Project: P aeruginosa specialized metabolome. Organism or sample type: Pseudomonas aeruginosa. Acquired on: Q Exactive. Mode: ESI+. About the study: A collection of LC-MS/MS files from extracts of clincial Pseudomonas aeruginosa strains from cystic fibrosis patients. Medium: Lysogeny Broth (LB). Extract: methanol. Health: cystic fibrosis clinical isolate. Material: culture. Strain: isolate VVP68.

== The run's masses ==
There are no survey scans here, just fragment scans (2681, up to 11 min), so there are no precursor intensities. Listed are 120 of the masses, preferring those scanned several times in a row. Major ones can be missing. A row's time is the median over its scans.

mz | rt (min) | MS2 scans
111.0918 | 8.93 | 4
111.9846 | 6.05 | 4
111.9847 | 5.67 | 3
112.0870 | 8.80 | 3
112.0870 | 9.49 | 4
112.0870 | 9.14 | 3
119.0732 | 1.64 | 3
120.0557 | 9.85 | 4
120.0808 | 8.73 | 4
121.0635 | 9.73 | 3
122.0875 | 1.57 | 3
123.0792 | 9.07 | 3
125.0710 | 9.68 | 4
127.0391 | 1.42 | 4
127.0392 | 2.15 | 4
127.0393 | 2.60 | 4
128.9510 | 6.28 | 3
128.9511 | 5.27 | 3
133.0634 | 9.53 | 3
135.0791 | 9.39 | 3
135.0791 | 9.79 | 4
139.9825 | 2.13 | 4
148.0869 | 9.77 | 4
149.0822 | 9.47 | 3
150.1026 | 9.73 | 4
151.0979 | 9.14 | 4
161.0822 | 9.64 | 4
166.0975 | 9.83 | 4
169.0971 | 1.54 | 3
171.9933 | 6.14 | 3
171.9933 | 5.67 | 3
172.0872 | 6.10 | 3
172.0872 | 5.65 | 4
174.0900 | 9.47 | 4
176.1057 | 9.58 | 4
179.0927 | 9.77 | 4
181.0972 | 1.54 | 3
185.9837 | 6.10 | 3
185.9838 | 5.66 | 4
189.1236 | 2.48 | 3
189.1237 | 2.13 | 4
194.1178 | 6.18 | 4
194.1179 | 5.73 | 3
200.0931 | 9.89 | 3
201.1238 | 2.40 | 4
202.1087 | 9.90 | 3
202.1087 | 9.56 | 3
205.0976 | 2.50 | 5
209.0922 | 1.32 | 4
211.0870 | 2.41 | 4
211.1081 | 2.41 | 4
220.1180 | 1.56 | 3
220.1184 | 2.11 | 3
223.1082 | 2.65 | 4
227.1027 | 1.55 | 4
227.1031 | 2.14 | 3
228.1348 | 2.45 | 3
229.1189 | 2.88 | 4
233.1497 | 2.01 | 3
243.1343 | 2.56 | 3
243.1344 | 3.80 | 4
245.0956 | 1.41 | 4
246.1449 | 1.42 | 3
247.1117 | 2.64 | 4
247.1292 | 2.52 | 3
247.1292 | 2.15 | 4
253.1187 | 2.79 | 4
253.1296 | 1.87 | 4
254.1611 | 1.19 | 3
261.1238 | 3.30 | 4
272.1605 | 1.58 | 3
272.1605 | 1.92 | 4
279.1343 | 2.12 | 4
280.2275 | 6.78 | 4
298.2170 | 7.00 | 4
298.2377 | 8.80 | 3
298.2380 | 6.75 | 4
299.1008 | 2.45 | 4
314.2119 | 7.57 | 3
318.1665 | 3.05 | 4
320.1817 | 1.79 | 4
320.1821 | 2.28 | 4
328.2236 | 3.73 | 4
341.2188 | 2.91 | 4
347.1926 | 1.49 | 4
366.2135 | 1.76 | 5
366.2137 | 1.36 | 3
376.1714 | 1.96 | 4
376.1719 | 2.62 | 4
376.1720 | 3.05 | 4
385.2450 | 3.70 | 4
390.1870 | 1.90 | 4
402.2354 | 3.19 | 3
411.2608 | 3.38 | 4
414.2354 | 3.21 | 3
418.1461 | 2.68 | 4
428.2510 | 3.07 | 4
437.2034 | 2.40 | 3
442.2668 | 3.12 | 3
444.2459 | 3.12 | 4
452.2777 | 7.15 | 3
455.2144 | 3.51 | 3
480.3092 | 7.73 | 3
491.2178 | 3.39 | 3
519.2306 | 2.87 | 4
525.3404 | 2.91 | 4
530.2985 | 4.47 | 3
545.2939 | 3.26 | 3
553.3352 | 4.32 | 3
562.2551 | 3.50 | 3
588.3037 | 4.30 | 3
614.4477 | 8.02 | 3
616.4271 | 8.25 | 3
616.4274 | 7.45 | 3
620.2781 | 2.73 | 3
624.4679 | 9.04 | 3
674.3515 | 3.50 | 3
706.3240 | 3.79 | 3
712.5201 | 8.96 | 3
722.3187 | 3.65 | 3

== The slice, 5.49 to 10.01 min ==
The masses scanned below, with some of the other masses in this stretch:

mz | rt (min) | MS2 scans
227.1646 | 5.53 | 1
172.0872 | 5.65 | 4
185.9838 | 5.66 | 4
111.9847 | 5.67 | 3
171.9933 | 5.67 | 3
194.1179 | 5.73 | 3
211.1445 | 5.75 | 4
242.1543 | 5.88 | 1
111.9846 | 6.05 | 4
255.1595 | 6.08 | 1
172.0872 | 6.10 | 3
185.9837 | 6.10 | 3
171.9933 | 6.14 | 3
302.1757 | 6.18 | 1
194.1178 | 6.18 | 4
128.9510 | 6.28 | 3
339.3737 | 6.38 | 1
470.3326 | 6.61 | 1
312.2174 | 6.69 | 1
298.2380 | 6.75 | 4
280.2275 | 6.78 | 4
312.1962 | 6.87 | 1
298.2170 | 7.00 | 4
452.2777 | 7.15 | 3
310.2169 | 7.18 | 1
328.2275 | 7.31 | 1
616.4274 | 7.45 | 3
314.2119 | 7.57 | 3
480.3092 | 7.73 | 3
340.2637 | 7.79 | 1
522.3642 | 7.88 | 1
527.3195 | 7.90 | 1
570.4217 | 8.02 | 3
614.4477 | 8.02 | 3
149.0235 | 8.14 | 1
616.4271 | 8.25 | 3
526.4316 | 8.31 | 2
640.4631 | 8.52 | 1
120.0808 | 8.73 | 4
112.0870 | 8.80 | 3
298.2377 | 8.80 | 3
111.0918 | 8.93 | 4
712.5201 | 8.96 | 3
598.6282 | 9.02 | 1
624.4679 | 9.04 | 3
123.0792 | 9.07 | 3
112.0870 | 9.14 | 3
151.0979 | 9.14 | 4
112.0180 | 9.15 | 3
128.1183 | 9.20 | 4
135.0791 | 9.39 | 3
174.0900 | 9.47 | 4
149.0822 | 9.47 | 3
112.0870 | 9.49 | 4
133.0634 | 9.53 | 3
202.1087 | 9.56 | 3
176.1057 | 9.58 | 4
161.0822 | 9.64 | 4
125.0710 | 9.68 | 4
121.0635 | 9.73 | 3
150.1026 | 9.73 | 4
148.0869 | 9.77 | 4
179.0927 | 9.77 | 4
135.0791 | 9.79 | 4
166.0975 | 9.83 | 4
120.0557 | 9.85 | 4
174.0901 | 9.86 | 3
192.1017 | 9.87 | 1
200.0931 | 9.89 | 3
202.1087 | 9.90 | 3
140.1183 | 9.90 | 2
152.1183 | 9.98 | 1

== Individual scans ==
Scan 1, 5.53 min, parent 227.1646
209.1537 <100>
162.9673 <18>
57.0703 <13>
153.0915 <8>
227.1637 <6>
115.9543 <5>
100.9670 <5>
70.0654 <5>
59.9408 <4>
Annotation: Ion formula probably C13H23O3+. Another ion of the same compound would help confirm this. Estimated probability 0.87.
Assigned peaks: 57.0703 C4H9+; 153.0915 C9H13O2+ (loss of C4H10O); 209.1537 C13H21O2+ (loss of H2O); 227.1637 C13H23O3+ (precursor)

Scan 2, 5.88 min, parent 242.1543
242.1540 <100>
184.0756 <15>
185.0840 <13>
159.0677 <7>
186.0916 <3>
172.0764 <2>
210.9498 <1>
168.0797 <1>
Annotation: Formula only (level 4): ion C16H20NO+; adduct uncertain.
Assigned peaks: 159.0677 C10H9NO+•; 172.0764 C11H10NO+ (loss of C5H10); 184.0756 C12H10NO+ (loss of C4H10); 185.0840 C12H11NO+•; 186.0916 C12H12NO+ (loss of C4H8); 242.1540 C16H20NO+ (precursor)

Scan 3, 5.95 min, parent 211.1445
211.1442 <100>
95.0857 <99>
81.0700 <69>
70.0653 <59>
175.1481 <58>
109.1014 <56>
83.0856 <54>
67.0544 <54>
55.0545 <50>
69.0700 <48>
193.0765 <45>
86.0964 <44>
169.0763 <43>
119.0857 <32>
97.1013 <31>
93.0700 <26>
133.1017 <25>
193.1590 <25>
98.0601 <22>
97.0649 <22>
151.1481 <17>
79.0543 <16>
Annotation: Composition C11H19N2O2+; not identified further. Estimated probability 1.00.
Assigned peaks: 55.0545 C4H7+; 67.0544 C5H7+; 69.0700 C5H9+; 70.0653 C4H8N+; 79.0543 C6H7+; 81.0700 C6H9+; 83.0856 C6H11+; 86.0964 C5H12N+; 93.0700 C7H9+; 95.0857 C7H11+; 97.0649 C6H9O+; 97.1013 C7H13+; 98.0601 C5H8NO+; 109.1014 C8H13+; 119.0857 C9H11+ (loss of C2H8N2O2); 133.1017 C10H13+ (loss of CH6N2O2); 211.1442 C11H19N2O2+ (precursor)

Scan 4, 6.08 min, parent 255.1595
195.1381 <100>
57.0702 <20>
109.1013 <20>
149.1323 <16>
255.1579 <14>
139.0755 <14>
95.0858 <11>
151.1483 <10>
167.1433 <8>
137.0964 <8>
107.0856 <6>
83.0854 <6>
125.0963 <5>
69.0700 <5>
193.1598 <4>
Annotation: C14H23O4+; most likely C14H22O4 as [M+H]+. No structure assigned. Estimated probability 0.90.
Assigned peaks: 57.0702 C4H9+; 69.0700 C5H9+; 83.0854 C6H11+; 95.0858 C7H11+; 107.0856 C8H11+; 109.1013 C8H13+; 125.0963 C8H13O+; 137.0964 C9H13O+; 139.0755 C8H11O2+; 149.1323 C11H17+; 151.1483 C11H19+; 167.1433 C11H19O+ (loss of C3H4O3); 195.1381 C12H19O2+ (loss of C2H4O2); 255.1579 C14H23O4+ (precursor)

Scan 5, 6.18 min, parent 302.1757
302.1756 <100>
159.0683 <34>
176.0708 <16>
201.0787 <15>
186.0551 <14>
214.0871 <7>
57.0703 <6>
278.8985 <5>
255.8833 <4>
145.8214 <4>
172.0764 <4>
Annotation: C18H24NO3+; most likely C18H23NO3 as [M+H]+. No structure assigned. Estimated probability 0.95.
Assigned peaks: 57.0703 C4H9+; 159.0683 C10H9NO+•; 172.0764 C11H10NO+; 176.0708 C10H10NO2+; 186.0551 C11H8NO2+; 201.0787 C12H11NO2+•; 214.0871 C13H12NO2+ (loss of C5H12O); 302.1756 C18H24NO3+ (precursor)

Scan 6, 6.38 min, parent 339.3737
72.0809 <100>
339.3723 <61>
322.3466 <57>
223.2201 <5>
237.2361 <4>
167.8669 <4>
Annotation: Composition C22H47N2+; not identified further. Estimated probability 0.98.
Ranked candidates for C22H46N2 [M+H]+: N'-[(Z)-octadec-9-enyl]butane-1,4-diamine, CCCCCCCCC=CCCCCCCCCNCCCCN: 0.29; none of these: 0.71
Assigned peaks: 72.0809 C4H10N+; 322.3466 C22H44N+ (loss of NH3); 339.3723 C22H47N2+ (precursor)

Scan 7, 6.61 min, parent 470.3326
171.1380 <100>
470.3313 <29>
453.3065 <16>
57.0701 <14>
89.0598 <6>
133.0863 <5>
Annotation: C22H48NO9+; most likely C22H44O9 as [M+NH4]+. No structure assigned. Estimated probability 0.97.
Ranked candidates for C22H44O9 [M+NH4]+: CCCCCCCC(=O)OCCOCCOCCOCCOCCOCCOCCO: 0.49; CCCCC(CC)C(=O)OCCOCCOCCOCCOCCOCCOCCO: 0.25; none of these: 0.26
Assigned peaks: 57.0701 C4H9+; 89.0598 C4H9O2+; 133.0863 C6H13O3+; 171.1380 C10H19O2+; 453.3065 C22H45O9+ (loss of NH3); 470.3313 C22H48NO9+ (precursor)

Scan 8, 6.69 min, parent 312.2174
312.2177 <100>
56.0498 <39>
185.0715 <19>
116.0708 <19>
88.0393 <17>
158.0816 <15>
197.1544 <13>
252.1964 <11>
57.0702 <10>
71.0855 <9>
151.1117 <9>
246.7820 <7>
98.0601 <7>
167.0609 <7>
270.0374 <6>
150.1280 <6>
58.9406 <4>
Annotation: Composition C17H30NO4+; not identified further. Estimated probability 1.00. Class: Carboxylic acids and derivatives.
Ranked candidates for C17H31NO5 [M+H-H2O]+: methyl (2S)-4-hydroxy-2-(3-oxododecanoylamino)butanoate, CCCCCCCCCC(=O)CC(=O)NC(CCO)C(=O)OC: 0.36; none of these: 0.64
Assigned peaks: 56.0498 C3H6N+; 57.0702 C4H9+; 71.0855 C5H11+; 88.0393 C3H6NO2+; 98.0601 C5H8NO+; 116.0708 C5H10NO2+; 150.1280 C10H16N+; 151.1117 C10H15O+; 158.0816 C7H12NO3+; 197.1544 C12H21O2+; 252.1964 C15H26NO2+ (loss of C2H4O2); 312.2177 C17H30NO4+ (precursor)

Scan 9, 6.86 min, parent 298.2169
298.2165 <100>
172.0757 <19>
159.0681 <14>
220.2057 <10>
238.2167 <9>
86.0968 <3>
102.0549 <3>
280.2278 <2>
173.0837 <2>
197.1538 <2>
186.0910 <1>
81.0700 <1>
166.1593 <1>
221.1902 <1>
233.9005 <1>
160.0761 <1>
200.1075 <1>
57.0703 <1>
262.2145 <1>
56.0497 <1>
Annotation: C20H28NO+; most likely C20H27NO as [M+H]+. No structure assigned. Estimated probability 0.97. Class: Quinolines and derivatives.
Ranked candidates for C20H27NO [M+H]+: CCCCCC=CCCCCc1cc(=O)c2ccccc2[nH]1 (in silico): 0.10; none of these: 0.90
Assigned peaks: 56.0497 C3H6N+; 57.0703 C4H9+; 81.0700 C6H9+; 86.0968 C5H12N+; 159.0681 C10H9NO+•; 160.0761 C10H10NO+; 166.1593 C11H20N+; 172.0757 C11H10NO+; 173.0837 C11H11NO+•; 186.0910 C12H12NO+; 200.1075 C13H14NO+ (loss of C7H14); 221.1902 C15H25O+ (loss of C5H3N); 298.2165 C20H28NO+ (precursor)

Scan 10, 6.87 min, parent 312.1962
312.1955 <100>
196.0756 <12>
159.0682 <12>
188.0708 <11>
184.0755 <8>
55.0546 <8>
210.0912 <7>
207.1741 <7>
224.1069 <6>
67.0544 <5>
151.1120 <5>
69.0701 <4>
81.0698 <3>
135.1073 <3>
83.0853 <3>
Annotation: Best formula C20H25NO2 as [M+H]+; not identified further.
Assigned peaks: 55.0546 C4H7+; 67.0544 C5H7+; 69.0701 C5H9+; 81.0698 C6H9+; 83.0853 C6H11+; 151.1120 C10H15O+; 159.0682 C10H9NO+•; 184.0755 C12H10NO+; 188.0708 C11H10NO2+; 196.0756 C13H10NO+; 207.1741 C14H23O+; 210.0912 C14H12NO+; 224.1069 C15H14NO+ (loss of C5H12O); 312.1955 C20H26NO2+ (precursor)

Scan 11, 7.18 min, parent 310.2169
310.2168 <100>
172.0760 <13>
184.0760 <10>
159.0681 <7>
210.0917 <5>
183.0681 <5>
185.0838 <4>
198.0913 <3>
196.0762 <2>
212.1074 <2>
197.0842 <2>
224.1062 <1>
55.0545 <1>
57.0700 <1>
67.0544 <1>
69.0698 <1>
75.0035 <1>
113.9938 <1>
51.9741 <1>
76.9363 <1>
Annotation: Formula C21H27NO ([M+H]+), rings plus double bonds: 9. No structure assigned.
Assigned peaks: 55.0545 C4H7+; 57.0700 C4H9+; 67.0544 C5H7+; 69.0698 C5H9+; 159.0681 C10H9NO+•; 172.0760 C11H10NO+; 183.0681 C12H9NO+•; 184.0760 C12H10NO+; 185.0838 C12H11NO+•; 196.0762 C13H10NO+; 197.0842 C13H11NO+•; 198.0913 C13H12NO+; 210.0917 C14H12NO+; 212.1074 C14H14NO+ (loss of C7H14); 224.1062 C15H14NO+ (loss of C6H14); 310.2168 C21H28NO+ (precursor)

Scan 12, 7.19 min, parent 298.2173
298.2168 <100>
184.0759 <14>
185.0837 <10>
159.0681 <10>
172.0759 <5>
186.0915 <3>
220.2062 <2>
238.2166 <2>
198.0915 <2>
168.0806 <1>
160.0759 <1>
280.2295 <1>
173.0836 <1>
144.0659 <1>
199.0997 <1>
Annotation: Ion C20H28NO+; neutral C20H27NO, RDBE 8; structure open.
Assigned peaks: 159.0681 C10H9NO+•; 160.0759 C10H10NO+; 168.0806 C12H10N+; 172.0759 C11H10NO+; 184.0759 C12H10NO+; 185.0837 C12H11NO+•; 186.0915 C12H12NO+; 198.0915 C13H12NO+; 298.2168 C20H28NO+ (precursor)

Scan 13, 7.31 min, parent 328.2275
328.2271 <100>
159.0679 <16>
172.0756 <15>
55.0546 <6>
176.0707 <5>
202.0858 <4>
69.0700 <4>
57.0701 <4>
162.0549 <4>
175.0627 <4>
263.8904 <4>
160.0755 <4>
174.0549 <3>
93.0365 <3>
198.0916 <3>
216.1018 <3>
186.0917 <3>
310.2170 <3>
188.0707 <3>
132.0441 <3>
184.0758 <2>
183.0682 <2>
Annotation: C21H30NO2+; most likely C21H29NO2 as [M+H]+. No structure assigned. Estimated probability 0.79. Class: Quinolines and derivatives.
Ranked candidates for C21H29NO2 [M+H]+: CCCCCCCCCCC=Cc1cc(=O)c2ccccc2n1O (in silico): 0.06; 1-hydroxy-3-methyl-2-[(E)-undec-2-enyl]quinolin-4-one, CCCCCCCCC=CCc1c(C)c(=O)c2ccccc2n1O: 0.05; none of these: 0.89
Assigned peaks: 55.0546 C4H7+; 57.0701 C4H9+; 69.0700 C5H9+; 132.0441 C8H6NO+; 159.0679 C10H9NO+•; 160.0755 C10H10NO+; 162.0549 C9H8NO2+; 172.0756 C11H10NO+; 174.0549 C10H8NO2+; 175.0627 C10H9NO2+•; 176.0707 C10H10NO2+; 183.0682 C12H9NO+•; 184.0758 C12H10NO+; 186.0917 C12H12NO+; 188.0707 C11H10NO2+; 198.0916 C13H12NO+; 202.0858 C12H12NO2+; 216.1018 C13H14NO2+; 310.2170 C21H28NO+ (loss of H2O); 328.2271 C21H30NO2+ (precursor)

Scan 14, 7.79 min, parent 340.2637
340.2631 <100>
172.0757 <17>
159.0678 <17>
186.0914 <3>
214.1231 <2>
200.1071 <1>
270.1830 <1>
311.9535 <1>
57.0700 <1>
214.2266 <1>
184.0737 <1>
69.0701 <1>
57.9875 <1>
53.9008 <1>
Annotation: C23H34NO+; most likely C23H33NO as [M+H]+. No structure assigned. Estimated probability 0.94. Class: Quinolines and derivatives.
Ranked candidates for C23H33NO [M+H]+: CCCCC=CCCCCCCCCc1cc(=O)c2ccccc2[nH]1 (in silico): 0.14; none of these: 0.86
Assigned peaks: 57.0700 C4H9+; 69.0701 C5H9+; 159.0678 C10H9NO+•; 172.0757 C11H10NO+; 186.0914 C12H12NO+; 200.1071 C13H14NO+; 214.1231 C14H16NO+; 340.2631 C23H34NO+ (precursor)

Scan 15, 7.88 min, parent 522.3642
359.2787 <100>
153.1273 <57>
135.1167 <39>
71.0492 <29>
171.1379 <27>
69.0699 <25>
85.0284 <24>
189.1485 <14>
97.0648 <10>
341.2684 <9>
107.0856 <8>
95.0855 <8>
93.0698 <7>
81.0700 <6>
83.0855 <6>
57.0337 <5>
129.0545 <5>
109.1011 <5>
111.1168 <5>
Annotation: Rha-C10-C10, CCCCCCCC(CC(=O)O)OC(=O)CC(CCCCCCC)OC1OC(C)C(O)C(O)C1O or a close isomer (C26H48O9, [M+NH4]+). Estimated probability 0.94. Class: Fatty Acyls.
Ranked candidates for C26H48O9 [M+NH4]+: Rha-C10-C10, CCCCCCCC(CC(=O)O)OC(=O)CC(CCCCCCC)OC1OC(C)C(O)C(O)C1O: 0.48; CCCCCCCCCCCC(CC(=O)OC(CCC)CC(=O)O)OC1OC(C)C(O)C(O)C1O: 0.07; none of these: 0.45
Assigned peaks: 57.0337 C3H5O+; 69.0699 C5H9+; 71.0492 C4H7O+; 81.0700 C6H9+; 83.0855 C6H11+; 85.0284 C4H5O2+; 93.0698 C7H9+; 95.0855 C7H11+; 97.0648 C6H9O+; 107.0856 C8H11+; 109.1011 C8H13+; 111.1168 C8H15+; 129.0545 C6H9O3+; 135.1167 C10H15+; 153.1273 C10H17O+; 171.1379 C10H19O2+; 189.1485 C10H21O3+; 341.2684 C20H37O4+; 359.2787 C20H39O5+

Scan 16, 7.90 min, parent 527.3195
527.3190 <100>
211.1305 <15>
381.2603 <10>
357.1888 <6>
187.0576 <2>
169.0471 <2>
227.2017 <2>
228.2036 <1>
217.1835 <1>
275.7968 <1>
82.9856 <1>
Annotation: Comes out with scan 15, and the two masses fit one molecule, C26H48O9, as [M+NH4]+ there and [M+Na]+ here. [M+Na]+ of C26H48O9; a weak lead is Rha-C10-C10, CCCCCCCC(CC(=O)O)OC(=O)CC(CCCCCCC)OC1OC(C)C(O)C(O)C1O or something close to it. Estimated probability 0.51. Class: Fatty Acyls.
Assigned peaks: 169.0471 C6H10NaO4+; 187.0576 C6H12NaO5+; 211.1305 C10H20NaO3+; 357.1888 C16H30NaO7+; 381.2603 C20H38NaO5+; 527.3190 C26H48NaO9+ (precursor)

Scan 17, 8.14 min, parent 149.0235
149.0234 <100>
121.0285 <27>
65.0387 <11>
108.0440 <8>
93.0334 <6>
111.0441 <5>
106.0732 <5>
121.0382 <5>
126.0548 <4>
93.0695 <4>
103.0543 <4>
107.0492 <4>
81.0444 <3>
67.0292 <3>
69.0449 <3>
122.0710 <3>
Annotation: Composition C8H5O3+; not identified further.

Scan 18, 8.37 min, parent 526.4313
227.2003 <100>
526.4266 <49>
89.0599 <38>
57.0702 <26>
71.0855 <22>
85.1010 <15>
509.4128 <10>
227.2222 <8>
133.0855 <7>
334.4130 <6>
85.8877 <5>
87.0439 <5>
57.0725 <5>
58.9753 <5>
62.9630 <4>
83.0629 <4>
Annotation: C27H60NO8+; most likely C27H56O8 as [M+NH4]+. No structure assigned. Estimated probability 0.94.
Ranked candidates for C27H56O8 [M+NH4]+: CCCCCCCCCCCCCOCCOCCOCCOCCOCCOCCOCCO: 0.45; CC(C)CCCCCCCCCCOCCOCCOCCOCCOCCOCCOCCO: 0.08; CCCCCCCCCCCOCCOCCOCCOCCOCCOCCOCCOCC (in silico): 0.04; CCCCCCCCCCCCOCC(C)OCCOCCOCCOCCOCCOCCO: 0.03; none of these: 0.40
Assigned peaks: 57.0702 C4H9+; 71.0855 C5H11+; 85.1010 C6H13+; 87.0439 C4H7O2+; 227.2003 C14H27O2+; 526.4266 C27H60NO8+ (precursor)

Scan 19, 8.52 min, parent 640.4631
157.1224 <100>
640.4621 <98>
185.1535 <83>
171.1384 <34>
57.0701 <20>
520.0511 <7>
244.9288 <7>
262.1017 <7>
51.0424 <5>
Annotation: Likely CCCCCCCCC(=O)OCCOCCOCCOCCOCCOCCOCCOCCOC(=O)CCCCCC (C32H62O11, [M+NH4]+). Estimated probability 0.75. Class: Fatty Acyls.
Ranked candidates for C32H62O11 [M+NH4]+: CCCCCCCCC(=O)OCCOCCOCCOCCOCCOCCOCCOCCOC(=O)CCCCCC: 0.75; none of these: 0.25
Assigned peaks: 57.0701 C4H9+ from *CCCC; 157.1224 C9H17O2+; 171.1384 C10H19O2+ from *COC(=O)CCCCCCCC; 185.1535 C11H21O2+ from *CCOC(=O)CCCCCCCC; 640.4621 C32H66NO11+ (precursor)

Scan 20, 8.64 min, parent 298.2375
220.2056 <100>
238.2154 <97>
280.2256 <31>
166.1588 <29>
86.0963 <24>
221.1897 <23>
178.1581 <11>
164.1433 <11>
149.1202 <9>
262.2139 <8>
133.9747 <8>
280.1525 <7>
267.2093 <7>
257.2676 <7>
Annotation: Ion formula probably C17H32NO3+. Another ion of the same compound would help confirm this. Estimated probability 0.85.
Assigned peaks: 86.0963 C5H12N+; 164.1433 C11H18N+; 166.1588 C11H20N+; 178.1581 C12H20N+; 220.2056 C15H26N+ (loss of C2H6O3); 221.1897 C15H25O+ (loss of C2H7NO2)

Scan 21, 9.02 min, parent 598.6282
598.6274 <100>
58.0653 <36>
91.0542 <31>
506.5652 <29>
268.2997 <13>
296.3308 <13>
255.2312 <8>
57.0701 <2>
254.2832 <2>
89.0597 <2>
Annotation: C42H80N+; most likely C42H80N as [M]+. No structure assigned. Estimated probability 0.94. Class: Benzene and substituted derivatives.
Ranked candidates for C42H80N [M]+: CCCCCCCCCCCCCCCCCC[N+](C)(CCCCCCCCCCCCCCCC)Cc1ccccc1 (in silico): 0.19; benzyl-di(heptadecyl)-methylazanium, CCCCCCCCCCCCCCCCC[N+](C)(CCCCCCCCCCCCCCCCC)Cc1ccccc1: 0.07; none of these: 0.74
Assigned peaks: 57.0701 C4H9+; 58.0653 C3H8N+; 91.0542 C7H7+; 268.2997 C18H38N+; 296.3308 C20H42N+; 506.5652 C35H72N+ (loss of C7H8); 598.6274 C42H80N+ (precursor)

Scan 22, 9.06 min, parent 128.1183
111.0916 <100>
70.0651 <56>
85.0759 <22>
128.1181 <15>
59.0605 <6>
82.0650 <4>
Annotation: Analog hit: 1-Methylhistamine | Cn1cnc(CCN)c1 | [M+H]+ | delta +2.0157 | +H2. (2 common, 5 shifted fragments) Likely C6H13N3, observed as [M+H]+. The link is tentative.
Assigned peaks: 70.0651 C4H8N+ (loss of C2H6N2); 82.0650 C5H8N+ (loss of CH6N2); 111.0916 C6H11N2+ (loss of NH3); 128.1181 C6H14N3+ (precursor)

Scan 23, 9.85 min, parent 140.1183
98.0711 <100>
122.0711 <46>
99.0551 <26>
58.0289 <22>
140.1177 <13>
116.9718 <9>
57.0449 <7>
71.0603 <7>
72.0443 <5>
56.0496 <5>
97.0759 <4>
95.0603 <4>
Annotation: Composition C7H14N3+; not identified further. Estimated probability 1.00.
Assigned peaks: 56.0496 C3H6N+ (loss of C4H8N2); 57.0449 C2H5N2+ (loss of C5H9N); 71.0603 C3H7N2+ (loss of C4H7N); 95.0603 C5H7N2+ (loss of C2H7N); 97.0759 C5H9N2+ (loss of C2H5N); 98.0711 C4H8N3+ (loss of C3H6); 140.1177 C7H14N3+ (precursor)

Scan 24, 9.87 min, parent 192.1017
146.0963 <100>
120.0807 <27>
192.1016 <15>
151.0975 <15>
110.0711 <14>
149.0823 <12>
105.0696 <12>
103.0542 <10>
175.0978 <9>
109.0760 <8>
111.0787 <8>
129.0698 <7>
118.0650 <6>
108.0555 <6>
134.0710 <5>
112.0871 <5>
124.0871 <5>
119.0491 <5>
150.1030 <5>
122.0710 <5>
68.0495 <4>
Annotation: Composition C11H14NO2+; not identified further. Estimated probability 1.00.
Assigned peaks: 68.0495 C4H6N+; 103.0542 C8H7+ (loss of C3H7NO2); 105.0696 C8H9+ (loss of C3H5NO2); 118.0650 C8H8N+ (loss of C3H6O2); 119.0491 C8H7O+ (loss of C3H7NO); 120.0807 C8H10N+ (loss of C3H4O2); 129.0698 C10H9+ (loss of CH5NO2); 146.0963 C10H12N+ (loss of CH2O2); 192.1016 C11H14NO2+ (precursor)

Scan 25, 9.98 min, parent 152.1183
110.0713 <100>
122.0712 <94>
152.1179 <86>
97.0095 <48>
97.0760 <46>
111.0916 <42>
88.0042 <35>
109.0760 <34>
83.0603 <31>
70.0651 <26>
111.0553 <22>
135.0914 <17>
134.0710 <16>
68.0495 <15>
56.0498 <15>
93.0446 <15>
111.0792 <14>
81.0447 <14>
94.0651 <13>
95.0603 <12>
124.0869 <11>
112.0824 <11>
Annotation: Ion formula probably C8H14N3+. Estimated probability 0.75.
Assigned peaks: 56.0498 C3H6N+ (loss of C5H8N2); 68.0495 C4H6N+ (loss of C4H8N2); 70.0651 C4H8N+ (loss of C4H6N2); 81.0447 C4H5N2+ (loss of C4H9N); 83.0603 C4H7N2+ (loss of C4H7N); 93.0446 C5H5N2+ (loss of C3H9N); 94.0651 C6H8N+ (loss of C2H6N2); 95.0603 C5H7N2+ (loss of C3H7N); 97.0760 C5H9N2+ (loss of C3H5N); 109.0760 C6H9N2+ (loss of C2H5N); 110.0713 C5H8N3+ (loss of C3H6); 111.0916 C6H11N2+ (loss of C2H3N); 122.0712 C6H8N3+ (loss of C2H6); 124.0869 C6H10N3+ (loss of C2H4); 135.0914 C8H11N2+ (loss of NH3); 152.1179 C8H14N3+ (precursor)

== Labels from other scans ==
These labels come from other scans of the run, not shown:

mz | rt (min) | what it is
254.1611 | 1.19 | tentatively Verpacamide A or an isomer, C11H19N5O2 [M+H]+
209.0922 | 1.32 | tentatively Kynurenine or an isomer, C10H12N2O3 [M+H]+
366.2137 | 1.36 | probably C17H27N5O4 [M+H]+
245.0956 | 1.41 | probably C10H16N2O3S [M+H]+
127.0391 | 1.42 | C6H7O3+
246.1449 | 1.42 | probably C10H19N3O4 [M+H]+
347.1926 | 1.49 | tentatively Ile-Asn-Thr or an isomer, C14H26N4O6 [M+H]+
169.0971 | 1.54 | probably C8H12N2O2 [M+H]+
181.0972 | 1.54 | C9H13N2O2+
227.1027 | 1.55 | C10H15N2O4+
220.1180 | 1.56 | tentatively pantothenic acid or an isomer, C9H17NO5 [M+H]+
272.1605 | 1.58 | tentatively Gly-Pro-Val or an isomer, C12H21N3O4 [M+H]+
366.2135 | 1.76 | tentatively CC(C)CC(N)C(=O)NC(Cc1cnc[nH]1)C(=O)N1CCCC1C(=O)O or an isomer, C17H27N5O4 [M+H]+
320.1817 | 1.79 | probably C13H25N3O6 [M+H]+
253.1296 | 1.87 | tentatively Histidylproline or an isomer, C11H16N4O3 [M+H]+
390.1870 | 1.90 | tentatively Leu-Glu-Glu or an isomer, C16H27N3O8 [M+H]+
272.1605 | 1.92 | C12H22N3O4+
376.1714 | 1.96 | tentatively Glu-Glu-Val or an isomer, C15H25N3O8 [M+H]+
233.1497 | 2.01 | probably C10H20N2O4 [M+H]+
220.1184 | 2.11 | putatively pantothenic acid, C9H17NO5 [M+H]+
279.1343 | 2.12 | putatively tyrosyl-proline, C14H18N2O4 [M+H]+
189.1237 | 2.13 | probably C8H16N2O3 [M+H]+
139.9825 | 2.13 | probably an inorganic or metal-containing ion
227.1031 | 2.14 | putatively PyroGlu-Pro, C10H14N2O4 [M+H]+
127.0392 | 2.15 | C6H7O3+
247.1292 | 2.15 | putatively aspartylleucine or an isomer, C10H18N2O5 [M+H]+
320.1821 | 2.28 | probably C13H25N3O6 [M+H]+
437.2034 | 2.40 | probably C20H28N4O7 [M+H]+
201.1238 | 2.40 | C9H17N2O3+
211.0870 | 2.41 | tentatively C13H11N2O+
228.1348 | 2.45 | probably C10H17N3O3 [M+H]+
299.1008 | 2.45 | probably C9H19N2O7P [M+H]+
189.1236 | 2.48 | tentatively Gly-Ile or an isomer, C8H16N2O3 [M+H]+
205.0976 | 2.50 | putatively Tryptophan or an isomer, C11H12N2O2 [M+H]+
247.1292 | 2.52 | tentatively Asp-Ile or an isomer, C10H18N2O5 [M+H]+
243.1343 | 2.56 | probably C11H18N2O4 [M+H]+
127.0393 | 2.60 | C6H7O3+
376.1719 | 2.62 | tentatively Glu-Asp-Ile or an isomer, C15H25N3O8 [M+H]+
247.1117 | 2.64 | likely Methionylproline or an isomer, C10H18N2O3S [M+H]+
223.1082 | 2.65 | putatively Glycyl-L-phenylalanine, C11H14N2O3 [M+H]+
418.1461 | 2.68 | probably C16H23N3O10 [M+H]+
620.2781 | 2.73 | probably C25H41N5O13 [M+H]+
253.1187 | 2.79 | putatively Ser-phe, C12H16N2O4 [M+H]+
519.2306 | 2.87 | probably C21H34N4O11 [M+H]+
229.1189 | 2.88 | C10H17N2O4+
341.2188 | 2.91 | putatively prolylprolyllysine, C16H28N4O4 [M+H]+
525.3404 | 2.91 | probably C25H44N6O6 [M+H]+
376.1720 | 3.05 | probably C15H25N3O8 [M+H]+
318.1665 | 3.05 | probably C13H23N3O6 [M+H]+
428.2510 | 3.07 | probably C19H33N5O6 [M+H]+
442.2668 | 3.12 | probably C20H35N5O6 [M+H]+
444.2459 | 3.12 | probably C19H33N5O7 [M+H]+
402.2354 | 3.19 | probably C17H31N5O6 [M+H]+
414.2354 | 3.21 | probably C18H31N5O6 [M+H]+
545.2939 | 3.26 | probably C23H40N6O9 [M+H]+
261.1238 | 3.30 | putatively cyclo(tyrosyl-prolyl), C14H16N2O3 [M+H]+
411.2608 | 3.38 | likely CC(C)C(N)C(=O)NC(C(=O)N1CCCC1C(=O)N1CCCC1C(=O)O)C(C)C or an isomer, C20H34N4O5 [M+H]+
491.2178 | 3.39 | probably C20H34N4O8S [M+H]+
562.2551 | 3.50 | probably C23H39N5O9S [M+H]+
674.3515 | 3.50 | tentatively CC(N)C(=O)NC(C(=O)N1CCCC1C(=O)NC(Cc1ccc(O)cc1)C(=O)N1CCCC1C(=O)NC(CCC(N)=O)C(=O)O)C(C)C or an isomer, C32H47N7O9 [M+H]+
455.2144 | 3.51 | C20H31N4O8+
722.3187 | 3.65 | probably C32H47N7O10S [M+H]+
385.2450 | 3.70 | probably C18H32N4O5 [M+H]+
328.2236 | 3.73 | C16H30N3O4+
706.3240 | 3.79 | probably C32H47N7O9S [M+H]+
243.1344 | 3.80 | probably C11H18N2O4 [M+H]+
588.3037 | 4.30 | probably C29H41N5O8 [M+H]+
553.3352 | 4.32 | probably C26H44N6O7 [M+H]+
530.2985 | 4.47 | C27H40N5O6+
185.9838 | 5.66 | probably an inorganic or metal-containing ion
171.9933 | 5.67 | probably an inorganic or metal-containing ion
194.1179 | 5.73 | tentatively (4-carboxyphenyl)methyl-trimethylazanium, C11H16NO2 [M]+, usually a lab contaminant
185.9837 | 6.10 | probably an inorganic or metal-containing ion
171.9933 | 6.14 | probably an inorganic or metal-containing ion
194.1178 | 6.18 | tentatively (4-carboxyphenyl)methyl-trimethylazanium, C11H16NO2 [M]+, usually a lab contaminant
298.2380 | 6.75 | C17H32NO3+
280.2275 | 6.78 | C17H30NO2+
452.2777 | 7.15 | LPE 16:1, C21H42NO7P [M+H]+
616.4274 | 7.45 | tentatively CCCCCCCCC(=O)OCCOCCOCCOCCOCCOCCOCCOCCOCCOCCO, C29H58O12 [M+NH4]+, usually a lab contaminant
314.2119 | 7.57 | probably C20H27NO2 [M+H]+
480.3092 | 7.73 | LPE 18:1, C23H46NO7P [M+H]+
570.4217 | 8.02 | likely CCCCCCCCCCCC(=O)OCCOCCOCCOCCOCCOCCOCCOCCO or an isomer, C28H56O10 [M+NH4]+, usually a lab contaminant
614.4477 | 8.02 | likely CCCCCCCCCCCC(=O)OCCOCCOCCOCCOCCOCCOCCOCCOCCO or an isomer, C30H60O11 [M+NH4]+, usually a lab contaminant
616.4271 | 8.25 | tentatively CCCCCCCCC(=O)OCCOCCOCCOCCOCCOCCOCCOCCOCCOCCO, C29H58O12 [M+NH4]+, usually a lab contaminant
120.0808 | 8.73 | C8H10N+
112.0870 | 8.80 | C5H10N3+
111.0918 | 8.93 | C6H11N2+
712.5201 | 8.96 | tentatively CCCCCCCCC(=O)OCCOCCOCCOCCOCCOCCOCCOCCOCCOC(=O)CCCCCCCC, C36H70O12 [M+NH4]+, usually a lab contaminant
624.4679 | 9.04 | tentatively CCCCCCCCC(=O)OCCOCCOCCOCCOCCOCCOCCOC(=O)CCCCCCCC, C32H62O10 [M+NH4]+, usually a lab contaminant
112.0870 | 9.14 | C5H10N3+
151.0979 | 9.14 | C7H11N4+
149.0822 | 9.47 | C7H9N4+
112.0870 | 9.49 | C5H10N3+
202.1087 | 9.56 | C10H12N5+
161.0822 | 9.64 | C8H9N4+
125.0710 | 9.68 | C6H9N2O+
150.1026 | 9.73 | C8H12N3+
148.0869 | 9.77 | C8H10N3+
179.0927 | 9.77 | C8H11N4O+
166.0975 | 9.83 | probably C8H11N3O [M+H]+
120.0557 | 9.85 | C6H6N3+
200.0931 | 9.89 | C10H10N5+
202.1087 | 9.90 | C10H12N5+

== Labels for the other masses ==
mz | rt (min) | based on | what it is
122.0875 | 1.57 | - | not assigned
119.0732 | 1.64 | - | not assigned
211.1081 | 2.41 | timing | probably [M+H-NH3]+ of the molecule that gives 228.1348 (C10H17N3O3)
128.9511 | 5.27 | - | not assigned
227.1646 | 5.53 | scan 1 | tentatively C13H23O3+
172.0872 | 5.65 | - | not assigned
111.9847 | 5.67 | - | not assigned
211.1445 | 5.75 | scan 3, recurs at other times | C11H19N2O2+ (perhaps background, or a peak's tail)
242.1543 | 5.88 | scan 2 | C16H20NO+
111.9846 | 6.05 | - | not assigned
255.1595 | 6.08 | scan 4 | probably C14H22O4 [M+H]+
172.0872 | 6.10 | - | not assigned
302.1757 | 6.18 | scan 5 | probably C18H23NO3 [M+H]+
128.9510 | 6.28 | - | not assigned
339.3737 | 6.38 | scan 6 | C22H47N2+
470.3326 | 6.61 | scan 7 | probably C22H44O9 [M+NH4]+
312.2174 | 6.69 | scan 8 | C17H30NO4+
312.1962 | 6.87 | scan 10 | probably C20H25NO2 [M+H]+
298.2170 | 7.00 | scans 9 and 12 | probably C20H27NO [M+H]+
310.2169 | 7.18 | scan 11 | probably C21H27NO [M+H]+
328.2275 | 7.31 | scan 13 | probably C21H29NO2 [M+H]+
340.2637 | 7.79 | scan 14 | probably C23H33NO [M+H]+
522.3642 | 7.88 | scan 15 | Rha-C10-C10 or an isomer, C26H48O9 [M+NH4]+
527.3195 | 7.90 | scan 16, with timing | probably [M+Na]+ of the molecule that gives 522.3642 (Rha-C10-C10 or an isomer)
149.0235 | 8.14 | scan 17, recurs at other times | probably C8H5O3+ (perhaps background, or a peak's tail)
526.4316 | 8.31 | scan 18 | probably C27H56O8 [M+NH4]+
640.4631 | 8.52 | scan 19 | likely CCCCCCCCC(=O)OCCOCCOCCOCCOCCOCCOCCOCCOC(=O)CCCCCC, C32H62O11 [M+NH4]+, usually a lab contaminant
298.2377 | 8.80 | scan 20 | tentatively C17H32NO3+
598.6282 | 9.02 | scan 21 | probably C42H80N [M]+
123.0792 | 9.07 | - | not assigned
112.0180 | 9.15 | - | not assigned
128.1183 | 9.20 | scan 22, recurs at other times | probably C6H13N3 [M+H]+ (perhaps background, or a peak's tail)
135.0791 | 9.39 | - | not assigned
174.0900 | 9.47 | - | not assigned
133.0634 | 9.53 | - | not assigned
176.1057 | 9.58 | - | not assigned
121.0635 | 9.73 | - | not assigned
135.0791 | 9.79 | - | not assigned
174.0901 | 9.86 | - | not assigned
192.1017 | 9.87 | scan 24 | C11H14NO2+
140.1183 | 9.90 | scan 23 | C7H14N3+
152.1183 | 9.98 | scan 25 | tentatively C8H14N3+

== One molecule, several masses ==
- At 2.45 min, 2 masses probably come from one molecule, C10H17N3O3: 228.1348 [M+H]+ and 211.1081 [M+H-NH3]+.
- At 7.88 min, 2 masses probably come from one molecule, Rha-C10-C10 or an isomer (C26H48O9): 522.3642 [M+NH4]+ and 527.3195 [M+Na]+.